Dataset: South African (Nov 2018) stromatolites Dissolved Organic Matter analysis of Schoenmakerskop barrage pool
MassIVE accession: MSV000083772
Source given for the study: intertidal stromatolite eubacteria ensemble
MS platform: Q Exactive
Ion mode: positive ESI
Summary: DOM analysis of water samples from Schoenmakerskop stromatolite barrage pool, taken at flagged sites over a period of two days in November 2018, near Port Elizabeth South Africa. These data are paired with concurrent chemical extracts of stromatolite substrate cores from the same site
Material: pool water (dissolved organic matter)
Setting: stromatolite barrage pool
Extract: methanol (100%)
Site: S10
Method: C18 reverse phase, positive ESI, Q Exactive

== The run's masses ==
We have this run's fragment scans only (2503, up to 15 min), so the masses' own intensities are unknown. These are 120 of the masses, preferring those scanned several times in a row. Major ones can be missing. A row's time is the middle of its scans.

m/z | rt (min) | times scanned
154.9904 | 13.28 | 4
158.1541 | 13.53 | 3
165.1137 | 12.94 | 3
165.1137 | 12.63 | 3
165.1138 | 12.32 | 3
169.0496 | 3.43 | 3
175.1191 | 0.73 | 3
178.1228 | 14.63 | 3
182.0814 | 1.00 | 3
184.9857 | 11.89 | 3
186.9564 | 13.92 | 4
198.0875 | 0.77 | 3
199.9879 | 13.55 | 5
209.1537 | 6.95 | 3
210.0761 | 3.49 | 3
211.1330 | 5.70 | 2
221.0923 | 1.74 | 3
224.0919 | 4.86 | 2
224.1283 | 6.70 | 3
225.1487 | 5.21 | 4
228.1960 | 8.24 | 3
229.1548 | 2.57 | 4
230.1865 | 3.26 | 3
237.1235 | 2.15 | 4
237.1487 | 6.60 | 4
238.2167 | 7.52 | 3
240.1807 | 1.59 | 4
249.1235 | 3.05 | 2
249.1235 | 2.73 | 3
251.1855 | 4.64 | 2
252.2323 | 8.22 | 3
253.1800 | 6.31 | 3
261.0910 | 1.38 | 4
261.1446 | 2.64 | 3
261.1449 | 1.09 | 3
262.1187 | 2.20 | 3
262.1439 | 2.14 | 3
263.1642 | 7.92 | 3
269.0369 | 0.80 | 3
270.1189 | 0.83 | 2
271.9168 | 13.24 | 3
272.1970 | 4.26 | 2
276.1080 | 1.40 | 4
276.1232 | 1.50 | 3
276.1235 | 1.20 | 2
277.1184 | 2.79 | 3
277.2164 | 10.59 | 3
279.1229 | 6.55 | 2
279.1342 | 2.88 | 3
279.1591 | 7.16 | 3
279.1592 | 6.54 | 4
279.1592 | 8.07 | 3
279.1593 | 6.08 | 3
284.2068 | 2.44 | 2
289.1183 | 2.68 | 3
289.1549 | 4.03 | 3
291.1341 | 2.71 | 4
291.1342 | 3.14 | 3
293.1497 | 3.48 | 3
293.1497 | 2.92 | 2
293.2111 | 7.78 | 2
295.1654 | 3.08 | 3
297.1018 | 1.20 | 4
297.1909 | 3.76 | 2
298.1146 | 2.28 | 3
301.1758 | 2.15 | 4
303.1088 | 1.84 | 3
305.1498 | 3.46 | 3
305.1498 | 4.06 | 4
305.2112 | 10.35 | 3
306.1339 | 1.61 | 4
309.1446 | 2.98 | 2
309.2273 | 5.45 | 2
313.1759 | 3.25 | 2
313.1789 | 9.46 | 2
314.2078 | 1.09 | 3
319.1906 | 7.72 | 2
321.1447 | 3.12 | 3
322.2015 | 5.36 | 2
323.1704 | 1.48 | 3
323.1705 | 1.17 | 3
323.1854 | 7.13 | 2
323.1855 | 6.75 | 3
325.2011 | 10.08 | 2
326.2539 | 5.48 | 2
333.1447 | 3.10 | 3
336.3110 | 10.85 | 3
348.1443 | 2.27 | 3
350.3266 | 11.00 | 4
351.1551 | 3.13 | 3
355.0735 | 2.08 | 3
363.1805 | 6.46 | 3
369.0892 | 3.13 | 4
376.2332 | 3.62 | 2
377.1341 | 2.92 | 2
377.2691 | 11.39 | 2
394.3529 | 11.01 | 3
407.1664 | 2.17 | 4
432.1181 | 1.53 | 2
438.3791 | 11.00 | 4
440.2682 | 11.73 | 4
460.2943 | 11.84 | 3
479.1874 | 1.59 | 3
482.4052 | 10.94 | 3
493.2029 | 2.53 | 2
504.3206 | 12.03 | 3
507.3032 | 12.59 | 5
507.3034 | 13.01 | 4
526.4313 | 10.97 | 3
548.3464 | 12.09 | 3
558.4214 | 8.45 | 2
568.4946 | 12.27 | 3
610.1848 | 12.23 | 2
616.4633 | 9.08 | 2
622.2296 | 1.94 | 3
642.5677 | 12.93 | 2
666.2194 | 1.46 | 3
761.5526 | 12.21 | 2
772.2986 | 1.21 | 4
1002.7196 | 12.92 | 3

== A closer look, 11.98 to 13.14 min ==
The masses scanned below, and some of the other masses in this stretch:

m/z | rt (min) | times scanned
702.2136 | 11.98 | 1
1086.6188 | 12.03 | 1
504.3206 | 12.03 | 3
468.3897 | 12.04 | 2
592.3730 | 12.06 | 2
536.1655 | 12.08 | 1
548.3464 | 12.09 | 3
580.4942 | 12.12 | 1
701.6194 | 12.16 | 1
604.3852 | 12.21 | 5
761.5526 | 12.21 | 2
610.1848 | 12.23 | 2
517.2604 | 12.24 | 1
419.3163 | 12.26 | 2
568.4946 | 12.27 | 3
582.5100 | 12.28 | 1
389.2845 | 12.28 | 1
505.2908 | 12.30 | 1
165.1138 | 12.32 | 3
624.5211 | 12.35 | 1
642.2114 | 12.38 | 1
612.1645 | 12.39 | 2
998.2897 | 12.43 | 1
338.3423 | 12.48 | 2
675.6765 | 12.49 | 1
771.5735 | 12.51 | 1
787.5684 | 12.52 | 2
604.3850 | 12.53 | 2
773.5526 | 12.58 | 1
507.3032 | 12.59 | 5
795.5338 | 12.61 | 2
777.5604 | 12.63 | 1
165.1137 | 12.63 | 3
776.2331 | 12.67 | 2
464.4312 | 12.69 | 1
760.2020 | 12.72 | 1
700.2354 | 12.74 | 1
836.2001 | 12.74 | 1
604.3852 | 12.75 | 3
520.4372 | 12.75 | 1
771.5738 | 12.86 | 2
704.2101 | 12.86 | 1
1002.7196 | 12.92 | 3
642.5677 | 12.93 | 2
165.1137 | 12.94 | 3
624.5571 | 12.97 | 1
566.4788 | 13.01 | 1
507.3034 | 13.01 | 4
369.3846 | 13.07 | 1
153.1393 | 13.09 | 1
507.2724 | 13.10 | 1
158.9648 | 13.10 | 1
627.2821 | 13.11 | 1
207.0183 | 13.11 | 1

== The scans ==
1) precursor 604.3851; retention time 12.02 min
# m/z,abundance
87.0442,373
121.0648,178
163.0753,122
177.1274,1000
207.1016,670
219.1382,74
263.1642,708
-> [M+NH4]+ of C34H50O8, probably Cc1cc(CCC(=O)OCCOCCOCCOC(=O)CCc2cc(C)c(O)c(C(C)(C)C)c2)cc(C(C)(C)C)c1O. Confidence 0.84. Class: Benzene and substituted derivatives.
Fragment ions: 87.0442 C4H7O2+ | 121.0648 C8H9O+ | 163.0753 C10H11O2+ | 177.1274 C12H17O+ | 207.1016 C12H15O3+ | 219.1382 C14H19O2+ | 263.1642 C16H23O3+
Ranked candidates for C34H50O8 [M+NH4]+: Cc1cc(CCC(=O)OCCOCCOCCOC(=O)CCc2cc(C)c(O)c(C(C)(C)C)c2)cc(C(C)(C)C)c1O: 0.84 | something else: 0.16

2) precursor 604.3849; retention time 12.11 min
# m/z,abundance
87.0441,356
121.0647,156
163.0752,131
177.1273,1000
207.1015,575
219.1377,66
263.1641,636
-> [M+NH4]+ of C34H50O8, probably Cc1cc(CCC(=O)OCCOCCOCCOC(=O)CCc2cc(C)c(O)c(C(C)(C)C)c2)cc(C(C)(C)C)c1O. Confidence 0.84. Class: Benzene and substituted derivatives.
Fragment ions: 87.0441 C4H7O2+ | 121.0647 C8H9O+ | 163.0752 C10H11O2+ | 177.1273 C12H17O+ | 207.1015 C12H15O3+ | 219.1377 C14H19O2+ | 263.1641 C16H23O3+
Ranked candidates for C34H50O8 [M+NH4]+: Cc1cc(CCC(=O)OCCOCCOCCOC(=O)CCc2cc(C)c(O)c(C(C)(C)C)c2)cc(C(C)(C)C)c1O: 0.84 | something else: 0.16

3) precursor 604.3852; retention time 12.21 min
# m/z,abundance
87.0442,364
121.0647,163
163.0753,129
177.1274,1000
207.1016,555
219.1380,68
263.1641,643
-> [M+NH4]+ of C34H50O8, probably Cc1cc(CCC(=O)OCCOCCOCCOC(=O)CCc2cc(C)c(O)c(C(C)(C)C)c2)cc(C(C)(C)C)c1O. Confidence 0.84. Class: Benzene and substituted derivatives.
Fragment ions: 87.0442 C4H7O2+ | 121.0647 C8H9O+ | 163.0753 C10H11O2+ | 177.1274 C12H17O+ | 207.1016 C12H15O3+ | 219.1380 C14H19O2+ | 263.1641 C16H23O3+
Ranked candidates for C34H50O8 [M+NH4]+: Cc1cc(CCC(=O)OCCOCCOCCOC(=O)CCc2cc(C)c(O)c(C(C)(C)C)c2)cc(C(C)(C)C)c1O: 0.84 | something else: 0.16

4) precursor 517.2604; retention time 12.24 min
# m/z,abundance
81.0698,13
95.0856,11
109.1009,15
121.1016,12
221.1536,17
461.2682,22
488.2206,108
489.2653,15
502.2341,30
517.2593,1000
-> Mass differences fit CO to 489.2653. Fragments with one fitting formula: 109.1009 C8H13+, 95.0856 C7H11+, 81.0698 C6H9+.

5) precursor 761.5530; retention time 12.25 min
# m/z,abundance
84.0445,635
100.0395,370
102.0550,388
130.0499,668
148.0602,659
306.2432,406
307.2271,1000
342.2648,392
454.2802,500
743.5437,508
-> Fragments with one fitting formula: 148.0602 C5H10NO4+, 130.0499 C5H8NO3+, 102.0550 C4H8NO2+, 100.0395 C4H6NO2+, 84.0445 C4H6NO+. Often a marker: 84.0445 (glutamate or glutamine fragment); isomers are possible.

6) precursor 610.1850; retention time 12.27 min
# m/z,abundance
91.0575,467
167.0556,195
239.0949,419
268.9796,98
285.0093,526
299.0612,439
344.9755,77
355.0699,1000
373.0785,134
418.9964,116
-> Likely siloxane background ion. Confidence 0.95.

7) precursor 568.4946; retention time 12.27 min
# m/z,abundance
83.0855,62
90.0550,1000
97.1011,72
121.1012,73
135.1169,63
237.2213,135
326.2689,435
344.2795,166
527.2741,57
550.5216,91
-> Likely formula C34H65NO5 ([M+H]+, ion C34H66NO5+). Confidence 1.00. Class: Carboxylic acids and derivatives.
Fragment ions: 83.0855 C6H11+ | 90.0550 C3H8NO2+ | 97.1011 C7H13+ | 135.1169 C10H15+ | 237.2213 C16H29O+ | 326.2689 C19H36NO3+ | 344.2795 C19H38NO4+
Ranked candidates for C34H65NO5 [M+H]+: COC(=O)CNC(=O)CC(CCCCCCCCCCC(C)C)OC(=O)CCCCCCCCCCCC(C)C (in silico): 0.08 | CCCCCCCCCCCCCC(CC(=O)NCC(=O)OC)OC(=O)CCCCCCCCCCCC(C)C (in silico): 0.07 | something else: 0.85

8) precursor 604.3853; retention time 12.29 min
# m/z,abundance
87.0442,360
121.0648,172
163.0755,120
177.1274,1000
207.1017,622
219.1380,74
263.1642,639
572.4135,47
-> [M+NH4]+ of C34H50O8, probably Cc1cc(CCC(=O)OCCOCCOCCOC(=O)CCc2cc(C)c(O)c(C(C)(C)C)c2)cc(C(C)(C)C)c1O. Confidence 0.84. Class: Benzene and substituted derivatives.
Fragment ions: 87.0442 C4H7O2+ | 121.0648 C8H9O+ | 163.0755 C10H11O2+ | 177.1274 C12H17O+ | 207.1017 C12H15O3+ | 219.1380 C14H19O2+ | 263.1642 C16H23O3+
Ranked candidates for C34H50O8 [M+NH4]+: Cc1cc(CCC(=O)OCCOCCOCCOC(=O)CCc2cc(C)c(O)c(C(C)(C)C)c2)cc(C(C)(C)C)c1O: 0.84 | something else: 0.16

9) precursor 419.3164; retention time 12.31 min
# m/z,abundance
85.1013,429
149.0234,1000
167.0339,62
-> [M+H]+ of C26H42O4; a weak lead is Diisononyl phthalate, CC(C)CCCCCCOC(=O)c1ccccc1C(=O)OCCCCCCC(C)C or something close to it. Confidence 0.52. Class: Benzene and substituted derivatives.
Fragment ions: 85.1013 C6H13+ | 149.0234 C8H5O3+ | 167.0339 C8H7O4+

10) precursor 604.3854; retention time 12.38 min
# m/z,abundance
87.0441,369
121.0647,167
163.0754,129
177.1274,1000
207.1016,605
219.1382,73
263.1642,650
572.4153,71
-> [M+NH4]+ of C34H50O8, probably Cc1cc(CCC(=O)OCCOCCOCCOC(=O)CCc2cc(C)c(O)c(C(C)(C)C)c2)cc(C(C)(C)C)c1O. Confidence 0.84. Class: Benzene and substituted derivatives.
Fragment ions: 87.0441 C4H7O2+ | 121.0647 C8H9O+ | 163.0754 C10H11O2+ | 177.1274 C12H17O+ | 207.1016 C12H15O3+ | 219.1382 C14H19O2+ | 263.1642 C16H23O3+
Ranked candidates for C34H50O8 [M+NH4]+: Cc1cc(CCC(=O)OCCOCCOCCOC(=O)CCc2cc(C)c(O)c(C(C)(C)C)c2)cc(C(C)(C)C)c1O: 0.84 | something else: 0.16

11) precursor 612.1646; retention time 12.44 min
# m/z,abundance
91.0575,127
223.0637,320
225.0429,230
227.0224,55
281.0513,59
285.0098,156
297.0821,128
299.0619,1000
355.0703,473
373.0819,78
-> Likely siloxane background ion. Confidence 0.95.

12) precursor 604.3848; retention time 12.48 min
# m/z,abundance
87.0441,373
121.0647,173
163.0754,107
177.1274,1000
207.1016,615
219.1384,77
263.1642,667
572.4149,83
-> [M+NH4]+ of C34H50O8, probably Cc1cc(CCC(=O)OCCOCCOCCOC(=O)CCc2cc(C)c(O)c(C(C)(C)C)c2)cc(C(C)(C)C)c1O. Confidence 0.84. Class: Benzene and substituted derivatives.
Fragment ions: 87.0441 C4H7O2+ | 121.0647 C8H9O+ | 163.0754 C10H11O2+ | 177.1274 C12H17O+ | 207.1016 C12H15O3+ | 219.1384 C14H19O2+ | 263.1642 C16H23O3+
Ranked candidates for C34H50O8 [M+NH4]+: Cc1cc(CCC(=O)OCCOCCOCCOC(=O)CCc2cc(C)c(O)c(C(C)(C)C)c2)cc(C(C)(C)C)c1O: 0.84 | something else: 0.16

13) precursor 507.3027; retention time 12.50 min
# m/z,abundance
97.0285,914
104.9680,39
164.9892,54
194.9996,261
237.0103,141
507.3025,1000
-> Fragments with one fitting formula: 97.0285 C5H5O2+. Ranked ion formulas (unconfirmed): C22H43N4O9+, score 0.38.

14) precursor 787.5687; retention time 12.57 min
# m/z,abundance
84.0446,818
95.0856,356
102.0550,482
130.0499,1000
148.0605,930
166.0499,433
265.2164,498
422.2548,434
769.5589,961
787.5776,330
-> Tentative composition C42H79N2O11+. Confidence 0.61.
Fragment ions: 84.0446 C4H6NO+ | 95.0856 C7H11+ | 102.0550 C4H8NO2+ | 130.0499 C5H8NO3+ | 148.0605 C5H10NO4+ | 166.0499 C8H8NO3+ | 265.2164 C17H29O2+ | 422.2548 C23H36NO6+ | 769.5589 C42H77N2O10+

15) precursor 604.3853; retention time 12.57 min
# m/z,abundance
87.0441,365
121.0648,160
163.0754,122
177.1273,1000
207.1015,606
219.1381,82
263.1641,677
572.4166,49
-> [M+NH4]+ of C34H50O8, probably Cc1cc(CCC(=O)OCCOCCOCCOC(=O)CCc2cc(C)c(O)c(C(C)(C)C)c2)cc(C(C)(C)C)c1O. Confidence 0.85. Class: Benzene and substituted derivatives.
Fragment ions: 87.0441 C4H7O2+ | 121.0648 C8H9O+ | 163.0754 C10H11O2+ | 177.1273 C12H17O+ | 207.1015 C12H15O3+ | 219.1381 C14H19O2+ | 263.1641 C16H23O3+
Ranked candidates for C34H50O8 [M+NH4]+: Cc1cc(CCC(=O)OCCOCCOCCOC(=O)CCc2cc(C)c(O)c(C(C)(C)C)c2)cc(C(C)(C)C)c1O: 0.85 | something else: 0.15

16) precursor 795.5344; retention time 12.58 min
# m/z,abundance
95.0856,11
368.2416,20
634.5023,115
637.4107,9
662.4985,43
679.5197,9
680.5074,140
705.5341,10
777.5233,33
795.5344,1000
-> Mass differences fit H2O to 777.5233. Fragments with one fitting formula: 95.0856 C7H11+.

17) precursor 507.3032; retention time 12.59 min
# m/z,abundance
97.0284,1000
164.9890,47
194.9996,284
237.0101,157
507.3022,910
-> Fragments with one fitting formula: 97.0284 C5H5O2+. Ranked ion formulas (unconfirmed): C22H43N4O9+, score 0.17.

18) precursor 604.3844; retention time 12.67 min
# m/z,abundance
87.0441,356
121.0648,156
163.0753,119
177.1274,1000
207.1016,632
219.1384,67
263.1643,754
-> [M+NH4]+ of C34H50O8, probably Cc1cc(CCC(=O)OCCOCCOCCOC(=O)CCc2cc(C)c(O)c(C(C)(C)C)c2)cc(C(C)(C)C)c1O. Confidence 0.85. Class: Benzene and substituted derivatives.
Fragment ions: 87.0441 C4H7O2+ | 121.0648 C8H9O+ | 163.0753 C10H11O2+ | 177.1274 C12H17O+ | 207.1016 C12H15O3+ | 219.1384 C14H19O2+ | 263.1643 C16H23O3+
Ranked candidates for C34H50O8 [M+NH4]+: Cc1cc(CCC(=O)OCCOCCOCCOC(=O)CCc2cc(C)c(O)c(C(C)(C)C)c2)cc(C(C)(C)C)c1O: 0.85 | something else: 0.15

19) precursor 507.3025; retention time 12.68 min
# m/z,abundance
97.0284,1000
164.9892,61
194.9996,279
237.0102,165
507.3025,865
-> Fragments with one fitting formula: 97.0284 C5H5O2+. Ranked ion formulas (unconfirmed): C22H43N4O9+, score 0.34.

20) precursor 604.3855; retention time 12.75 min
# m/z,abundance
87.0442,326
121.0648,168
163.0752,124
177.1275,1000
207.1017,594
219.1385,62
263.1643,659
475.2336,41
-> [M+NH4]+ of C34H50O8, probably Cc1cc(CCC(=O)OCCOCCOCCOC(=O)CCc2cc(C)c(O)c(C(C)(C)C)c2)cc(C(C)(C)C)c1O. Confidence 0.85. Class: Benzene and substituted derivatives.
Fragment ions: 87.0442 C4H7O2+ | 121.0648 C8H9O+ | 163.0752 C10H11O2+ | 177.1275 C12H17O+ | 207.1017 C12H15O3+ | 219.1385 C14H19O2+ | 263.1643 C16H23O3+ | 475.2336 C26H35O8+
Ranked candidates for C34H50O8 [M+NH4]+: Cc1cc(CCC(=O)OCCOCCOCCOC(=O)CCc2cc(C)c(O)c(C(C)(C)C)c2)cc(C(C)(C)C)c1O: 0.85 | something else: 0.15

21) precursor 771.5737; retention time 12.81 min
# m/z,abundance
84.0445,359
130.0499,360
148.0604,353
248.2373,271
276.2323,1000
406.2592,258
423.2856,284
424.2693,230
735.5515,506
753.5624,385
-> Likely formula C42H78N2O10 ([M+H]+, ion C42H79N2O10+). Confidence 0.80.
Fragment ions: 84.0445 C4H6NO+ | 130.0499 C5H8NO3+ | 148.0604 C5H10NO4+ | 248.2373 C17H30N+ | 276.2323 C18H30NO+ | 406.2592 C23H36NO5+ | 423.2856 C23H39N2O5+ | 424.2693 C23H38NO6+ | 735.5515 C42H75N2O8+ | 753.5624 C42H77N2O9+

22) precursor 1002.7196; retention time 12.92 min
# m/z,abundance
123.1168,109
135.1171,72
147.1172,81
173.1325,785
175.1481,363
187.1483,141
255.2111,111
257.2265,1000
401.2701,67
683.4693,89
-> Tentative composition C65H96NO7+. Confidence 0.56.
Fragment ions: 123.1168 C9H15+ | 135.1171 C10H15+ | 147.1172 C11H15+ | 173.1325 C13H17+ | 175.1481 C13H19+ | 187.1483 C14H19+ | 255.2111 C19H27+ | 257.2265 C19H29+

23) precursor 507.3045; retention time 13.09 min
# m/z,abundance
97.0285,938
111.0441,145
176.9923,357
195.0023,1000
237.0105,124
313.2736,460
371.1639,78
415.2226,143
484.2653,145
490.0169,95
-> Fragments with one fitting formula: 111.0441 C6H7O2+, 97.0285 C5H5O2+.

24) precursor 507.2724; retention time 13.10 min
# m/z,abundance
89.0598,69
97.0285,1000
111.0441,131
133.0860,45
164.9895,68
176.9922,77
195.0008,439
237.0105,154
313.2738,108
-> Fragments with one fitting formula: 111.0441 C6H7O2+, 97.0285 C5H5O2+, 89.0598 C4H9O2+.

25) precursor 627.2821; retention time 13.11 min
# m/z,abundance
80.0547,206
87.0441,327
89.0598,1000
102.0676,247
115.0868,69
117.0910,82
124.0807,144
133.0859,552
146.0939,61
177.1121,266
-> Fragments with one fitting formula: 133.0859 C6H13O3+, 117.0910 C6H13O2+, 115.0868 C5H11N2O+, 89.0598 C4H9O2+, 87.0441 C4H7O2+. Often a marker: 133.0859 (polyethylene glycol unit), 89.0598 (polyethylene glycol unit); isomers are possible.

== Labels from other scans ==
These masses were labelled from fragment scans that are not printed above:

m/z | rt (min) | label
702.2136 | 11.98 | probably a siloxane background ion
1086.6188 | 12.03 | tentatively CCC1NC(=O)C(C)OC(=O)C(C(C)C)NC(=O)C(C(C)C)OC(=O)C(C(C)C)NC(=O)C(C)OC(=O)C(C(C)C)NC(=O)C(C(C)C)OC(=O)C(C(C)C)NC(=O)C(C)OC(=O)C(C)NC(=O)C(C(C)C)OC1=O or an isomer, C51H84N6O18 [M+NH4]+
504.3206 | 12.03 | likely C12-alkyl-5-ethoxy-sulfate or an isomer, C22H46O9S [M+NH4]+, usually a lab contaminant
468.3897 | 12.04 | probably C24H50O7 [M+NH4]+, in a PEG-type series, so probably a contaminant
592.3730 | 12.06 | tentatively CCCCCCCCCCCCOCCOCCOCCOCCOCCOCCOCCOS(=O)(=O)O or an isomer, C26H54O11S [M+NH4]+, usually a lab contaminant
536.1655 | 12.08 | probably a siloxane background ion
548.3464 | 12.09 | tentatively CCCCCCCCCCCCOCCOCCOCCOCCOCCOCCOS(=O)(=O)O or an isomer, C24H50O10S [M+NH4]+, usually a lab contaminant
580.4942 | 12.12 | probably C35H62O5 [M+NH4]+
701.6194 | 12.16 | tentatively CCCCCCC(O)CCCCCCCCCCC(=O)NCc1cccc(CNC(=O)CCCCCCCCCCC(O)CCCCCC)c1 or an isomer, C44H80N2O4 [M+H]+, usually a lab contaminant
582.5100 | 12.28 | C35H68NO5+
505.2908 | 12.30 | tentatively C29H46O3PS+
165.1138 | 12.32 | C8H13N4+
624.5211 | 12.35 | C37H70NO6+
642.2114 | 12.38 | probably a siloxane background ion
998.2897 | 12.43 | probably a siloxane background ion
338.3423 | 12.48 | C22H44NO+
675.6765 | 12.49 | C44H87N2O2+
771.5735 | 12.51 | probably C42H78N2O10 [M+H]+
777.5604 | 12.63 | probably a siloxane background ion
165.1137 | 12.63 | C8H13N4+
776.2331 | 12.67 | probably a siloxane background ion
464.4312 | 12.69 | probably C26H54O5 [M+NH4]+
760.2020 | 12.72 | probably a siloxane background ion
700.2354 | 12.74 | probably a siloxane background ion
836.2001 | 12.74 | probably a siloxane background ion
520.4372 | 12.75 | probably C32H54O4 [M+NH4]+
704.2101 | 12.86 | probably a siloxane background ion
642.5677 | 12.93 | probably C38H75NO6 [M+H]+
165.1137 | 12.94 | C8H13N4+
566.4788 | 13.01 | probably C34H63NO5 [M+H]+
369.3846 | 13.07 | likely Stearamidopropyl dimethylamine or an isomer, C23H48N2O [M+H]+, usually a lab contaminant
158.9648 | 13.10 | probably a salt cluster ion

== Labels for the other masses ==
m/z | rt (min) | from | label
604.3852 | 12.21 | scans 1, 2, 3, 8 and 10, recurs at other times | likely Cc1cc(CCC(=O)OCCOCCOCCOC(=O)CCc2cc(C)c(O)c(C(C)(C)C)c2)cc(C(C)(C)C)c1O, C34H50O8 [M+NH4]+, usually a lab contaminant (perhaps background, or a peak's tail)
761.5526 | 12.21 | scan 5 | unlabelled
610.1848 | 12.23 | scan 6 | probably a siloxane background ion
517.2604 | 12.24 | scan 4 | unlabelled
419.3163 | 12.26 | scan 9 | tentatively Diisononyl phthalate or an isomer, C26H42O4 [M+H]+, usually a lab contaminant
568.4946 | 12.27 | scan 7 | probably C34H65NO5 [M+H]+
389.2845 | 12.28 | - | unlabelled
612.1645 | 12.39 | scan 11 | probably a siloxane background ion
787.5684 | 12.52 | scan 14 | tentatively C42H79N2O11+
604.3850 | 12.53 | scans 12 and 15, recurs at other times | likely Cc1cc(CCC(=O)OCCOCCOCCOC(=O)CCc2cc(C)c(O)c(C(C)(C)C)c2)cc(C(C)(C)C)c1O, C34H50O8 [M+NH4]+, usually a lab contaminant (perhaps background, or a peak's tail)
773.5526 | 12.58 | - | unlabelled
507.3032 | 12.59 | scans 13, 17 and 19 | unlabelled
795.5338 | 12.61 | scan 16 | unlabelled
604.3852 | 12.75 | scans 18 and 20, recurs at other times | likely Cc1cc(CCC(=O)OCCOCCOCCOC(=O)CCc2cc(C)c(O)c(C(C)(C)C)c2)cc(C(C)(C)C)c1O, C34H50O8 [M+NH4]+, usually a lab contaminant (perhaps background, or a peak's tail)
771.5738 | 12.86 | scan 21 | probably C42H78N2O10 [M+H]+
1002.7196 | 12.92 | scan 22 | tentatively C65H96NO7+
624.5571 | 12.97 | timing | probably [M+H-H2O]+ of the molecule that gives 642.5677 (C38H75NO6)
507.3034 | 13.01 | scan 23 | unlabelled
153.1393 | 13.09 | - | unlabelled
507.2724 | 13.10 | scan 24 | unlabelled
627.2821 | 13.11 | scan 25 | unlabelled
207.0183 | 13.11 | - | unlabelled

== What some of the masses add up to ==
- At 12.93 min, 2 masses probably come from one molecule, C38H75NO6: 642.5677 [M+H]+ and 624.5571 [M+H-H2O]+.